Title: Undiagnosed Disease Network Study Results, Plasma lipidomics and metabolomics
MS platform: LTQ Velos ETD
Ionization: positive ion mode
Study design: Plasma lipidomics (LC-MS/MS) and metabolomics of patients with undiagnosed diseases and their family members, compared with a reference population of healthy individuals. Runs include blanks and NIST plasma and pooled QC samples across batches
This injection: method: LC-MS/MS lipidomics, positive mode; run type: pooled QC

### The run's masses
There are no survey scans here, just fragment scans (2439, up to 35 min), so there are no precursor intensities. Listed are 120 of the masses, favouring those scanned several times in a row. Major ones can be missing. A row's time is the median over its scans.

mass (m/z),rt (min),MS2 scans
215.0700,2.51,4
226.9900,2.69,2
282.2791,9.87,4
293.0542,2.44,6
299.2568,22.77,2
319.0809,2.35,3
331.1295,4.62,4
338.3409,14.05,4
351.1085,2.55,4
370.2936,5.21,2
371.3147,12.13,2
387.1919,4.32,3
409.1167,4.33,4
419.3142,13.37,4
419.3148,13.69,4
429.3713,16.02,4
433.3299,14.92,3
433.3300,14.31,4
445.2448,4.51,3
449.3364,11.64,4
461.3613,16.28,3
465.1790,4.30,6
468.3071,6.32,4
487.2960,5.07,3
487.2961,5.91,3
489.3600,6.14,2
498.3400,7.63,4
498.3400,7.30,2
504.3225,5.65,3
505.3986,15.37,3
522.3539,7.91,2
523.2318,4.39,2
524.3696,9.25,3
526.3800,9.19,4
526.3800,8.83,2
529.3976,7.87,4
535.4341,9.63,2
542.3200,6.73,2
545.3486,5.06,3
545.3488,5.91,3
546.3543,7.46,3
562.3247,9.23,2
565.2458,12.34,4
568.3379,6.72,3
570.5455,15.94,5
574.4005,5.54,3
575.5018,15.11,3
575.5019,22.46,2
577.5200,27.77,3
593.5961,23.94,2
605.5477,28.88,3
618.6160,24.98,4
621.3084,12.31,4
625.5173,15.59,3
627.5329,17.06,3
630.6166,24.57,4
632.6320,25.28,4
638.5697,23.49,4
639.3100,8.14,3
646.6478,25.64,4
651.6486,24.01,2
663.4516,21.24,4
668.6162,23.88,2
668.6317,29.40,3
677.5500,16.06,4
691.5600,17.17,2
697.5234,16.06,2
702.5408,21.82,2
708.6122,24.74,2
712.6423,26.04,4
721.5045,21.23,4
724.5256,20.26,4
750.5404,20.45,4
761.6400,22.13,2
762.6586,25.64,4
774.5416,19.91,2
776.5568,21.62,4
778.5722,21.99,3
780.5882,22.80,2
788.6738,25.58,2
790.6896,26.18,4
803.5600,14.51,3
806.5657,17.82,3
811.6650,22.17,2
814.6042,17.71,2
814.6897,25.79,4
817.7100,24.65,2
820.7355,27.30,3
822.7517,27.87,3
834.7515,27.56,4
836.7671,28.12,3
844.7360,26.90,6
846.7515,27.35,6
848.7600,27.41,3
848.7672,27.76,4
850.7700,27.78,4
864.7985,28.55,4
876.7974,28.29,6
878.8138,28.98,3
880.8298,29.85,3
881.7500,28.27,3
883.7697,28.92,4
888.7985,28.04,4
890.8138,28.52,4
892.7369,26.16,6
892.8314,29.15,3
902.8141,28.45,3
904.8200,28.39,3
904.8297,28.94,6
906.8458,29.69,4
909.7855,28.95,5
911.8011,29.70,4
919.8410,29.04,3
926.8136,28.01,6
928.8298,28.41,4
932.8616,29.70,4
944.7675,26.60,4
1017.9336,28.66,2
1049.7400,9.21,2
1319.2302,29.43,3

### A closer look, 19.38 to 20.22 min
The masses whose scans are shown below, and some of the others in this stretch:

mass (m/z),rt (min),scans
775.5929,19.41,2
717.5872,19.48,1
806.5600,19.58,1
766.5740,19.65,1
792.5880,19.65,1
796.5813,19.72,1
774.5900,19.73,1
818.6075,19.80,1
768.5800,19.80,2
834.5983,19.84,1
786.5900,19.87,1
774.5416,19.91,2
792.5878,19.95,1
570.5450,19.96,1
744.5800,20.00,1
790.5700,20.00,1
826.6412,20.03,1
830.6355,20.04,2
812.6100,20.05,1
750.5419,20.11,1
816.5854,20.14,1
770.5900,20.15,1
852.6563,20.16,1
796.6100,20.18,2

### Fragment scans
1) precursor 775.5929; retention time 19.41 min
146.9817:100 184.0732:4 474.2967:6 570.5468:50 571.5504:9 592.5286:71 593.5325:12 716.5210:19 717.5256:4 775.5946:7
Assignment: Ion formula probably C42H84N2O8P+. This scan alone may not settle the call.
Assigned peaks:
  775.5946 C42H84N2O8P+ precursor
  716.5210 C39H75NO8P+ loss of C3H9N
  592.5286 C37H70NO4+
  474.2967 C24H45NO6P+
  184.0732 C5H15NO4P+

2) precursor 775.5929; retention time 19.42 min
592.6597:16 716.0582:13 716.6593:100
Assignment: Ion formula probably C42H84N2O8P+. This scan alone may not settle the call. Much of the strong signal is not assigned to this ion.

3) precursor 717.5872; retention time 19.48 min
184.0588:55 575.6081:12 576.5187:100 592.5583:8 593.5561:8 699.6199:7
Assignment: Ion formula probably C40H82N2O6P+. This scan alone may not settle the call.

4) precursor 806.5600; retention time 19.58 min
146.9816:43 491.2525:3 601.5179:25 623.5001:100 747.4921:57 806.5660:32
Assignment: Likely the lipid PC 36:3 (C44H82NO8P, [M+Na]+).
Assigned peaks:
  806.5660 C44H82NNaO8P+ precursor
  747.4921 C41H73NaO8P+ loss of C3H9N
  146.9816 C2H5NaO4P+

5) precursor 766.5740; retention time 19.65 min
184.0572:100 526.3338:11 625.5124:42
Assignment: Ion formula probably C44H81NO7P+. This scan alone may not settle the call.

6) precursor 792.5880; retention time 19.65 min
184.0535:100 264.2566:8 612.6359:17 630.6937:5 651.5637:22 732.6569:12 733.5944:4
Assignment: Ion formula probably C46H83NO7P+. This scan alone may not settle the call.

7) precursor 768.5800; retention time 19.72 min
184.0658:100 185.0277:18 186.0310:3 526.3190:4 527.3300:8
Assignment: Ion formula probably C44H81NO7P+. What was isolated is the M+2 isotope of that ion.

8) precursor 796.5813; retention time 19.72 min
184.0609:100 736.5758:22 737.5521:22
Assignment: Ion formula probably C45H83NO8P+.
Assigned peaks:
  736.5758 C44H81O6P+•
  184.0609 C8H10NO4+

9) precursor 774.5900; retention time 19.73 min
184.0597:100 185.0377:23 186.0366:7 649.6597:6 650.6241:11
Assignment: Ion formula probably C43H83NO8P+. What was isolated is the M+2 isotope of that ion.

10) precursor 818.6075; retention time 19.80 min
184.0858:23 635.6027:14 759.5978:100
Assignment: Ion formula probably C48H85NO7P+. This scan alone may not settle the call.

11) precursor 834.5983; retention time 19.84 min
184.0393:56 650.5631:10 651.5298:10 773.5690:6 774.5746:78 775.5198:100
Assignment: Ion formula probably C48H85NO8P+. This scan alone may not settle the call.
Assigned peaks:
  774.5746 C46H81NO6P+ loss of C2H4O2
  651.5298 C36H76O7P+
  184.0393 C11H6NO2+

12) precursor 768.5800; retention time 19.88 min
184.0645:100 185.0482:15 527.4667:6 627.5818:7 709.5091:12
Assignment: Ion formula probably C44H81NO7P+. What was isolated is the M+2 isotope of that ion.

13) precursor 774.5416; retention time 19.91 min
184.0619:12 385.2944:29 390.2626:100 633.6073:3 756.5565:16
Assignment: Ion formula probably C45H77NO7P+. This scan alone may not settle the call.
Assigned peaks:
  390.2626 C23H36NO4+

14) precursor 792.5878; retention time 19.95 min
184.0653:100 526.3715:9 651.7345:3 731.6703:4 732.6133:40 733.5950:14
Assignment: Ion formula probably C46H83NO7P+.

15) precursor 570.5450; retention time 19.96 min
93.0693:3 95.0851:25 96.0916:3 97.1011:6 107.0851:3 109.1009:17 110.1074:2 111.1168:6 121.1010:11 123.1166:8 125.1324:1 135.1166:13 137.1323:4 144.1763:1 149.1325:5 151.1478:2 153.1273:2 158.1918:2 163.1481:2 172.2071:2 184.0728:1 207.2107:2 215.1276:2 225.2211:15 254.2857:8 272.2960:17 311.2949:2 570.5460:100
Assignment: Ion formula probably C35H72NO4+. This scan alone may not settle the call.
Assigned peaks:
  570.5460 C35H72NO4+ precursor
  311.2949 C20H39O2+
  225.2211 C15H29O+
  215.1276 C11H19O4+
  207.2107 C15H27+
  163.1481 C12H19+
  153.1273 C10H17O+
  151.1478 C11H19+
  149.1325 C11H17+
  137.1323 C10H17+
  135.1166 C10H15+
  125.1324 C9H17+
  123.1166 C9H15+
  121.1010 C9H13+
  111.1168 C8H15+
  109.1009 C8H13+
  107.0851 C8H11+
  97.1011 C7H13+
  95.0851 C7H11+
  93.0693 C7H9+

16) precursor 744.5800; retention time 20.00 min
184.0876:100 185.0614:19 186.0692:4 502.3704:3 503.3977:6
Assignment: Tentatively the lipid PC O-34:3 (C42H80NO7P, [M+H]+). What was isolated is the M+2 isotope of that ion.

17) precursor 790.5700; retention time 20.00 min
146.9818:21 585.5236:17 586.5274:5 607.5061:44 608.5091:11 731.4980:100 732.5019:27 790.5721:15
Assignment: Ion C44H82NNaO7P+, likely [M+Na]+ of C44H82NO7P; structure open. Class: Glycerophospholipids.
Assigned peaks:
  790.5721 C44H82NNaO7P+ precursor
  731.4980 C41H73NaO7P+ loss of C3H9N
  585.5236 C39H69O3+
  146.9818 C2H5NaO4P+

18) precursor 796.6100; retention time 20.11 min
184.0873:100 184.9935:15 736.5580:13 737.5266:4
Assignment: Tentatively the lipid PC O-38:5 (C46H84NO7P, [M+H]+). What was isolated is the M+2 isotope of that ion.

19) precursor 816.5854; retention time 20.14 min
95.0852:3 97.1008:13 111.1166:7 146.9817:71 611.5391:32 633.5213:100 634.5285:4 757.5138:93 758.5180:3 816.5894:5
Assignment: Ion C46H84NNaO7P+, likely [M+Na]+ of C46H84NO7P; structure open.
Assigned peaks:
  816.5894 C46H84NNaO7P+ precursor
  757.5138 C43H75NaO7P+ loss of C3H9N
  611.5391 C41H71O3+
  146.9817 C2H5NaO4P+
  111.1166 C8H15+
  97.1008 C7H13+

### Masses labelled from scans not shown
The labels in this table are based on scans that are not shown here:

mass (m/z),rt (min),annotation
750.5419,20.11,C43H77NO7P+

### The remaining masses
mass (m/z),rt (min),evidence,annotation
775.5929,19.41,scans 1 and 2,tentatively C42H84N2O8P+
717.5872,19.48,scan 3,tentatively C40H82N2O6P+
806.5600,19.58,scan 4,"likely PC 36:3, C44H82NO8P [M+Na]+"
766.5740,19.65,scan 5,tentatively C44H81NO7P+
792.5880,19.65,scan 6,tentatively C46H83NO7P+
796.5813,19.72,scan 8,tentatively C45H83NO8P+
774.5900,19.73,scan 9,perhaps an isotope peak of C43H83NO8P+
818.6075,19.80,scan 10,tentatively C48H85NO7P+
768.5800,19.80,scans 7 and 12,perhaps an isotope peak of C44H81NO7P+
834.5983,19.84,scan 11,tentatively C48H85NO8P+
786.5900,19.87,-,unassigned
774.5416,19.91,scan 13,tentatively C45H77NO7P+
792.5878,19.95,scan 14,tentatively C46H83NO7P+
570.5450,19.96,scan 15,tentatively C35H72NO4+
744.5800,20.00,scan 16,perhaps an isotope peak of C42H81NO7P+
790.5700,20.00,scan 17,probably C44H82NO7P [M+Na]+
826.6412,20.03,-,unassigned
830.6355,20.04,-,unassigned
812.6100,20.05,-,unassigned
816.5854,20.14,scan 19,probably C46H84NO7P [M+Na]+
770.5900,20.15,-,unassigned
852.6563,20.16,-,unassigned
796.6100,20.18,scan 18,perhaps an isotope peak of C46H85NO7P+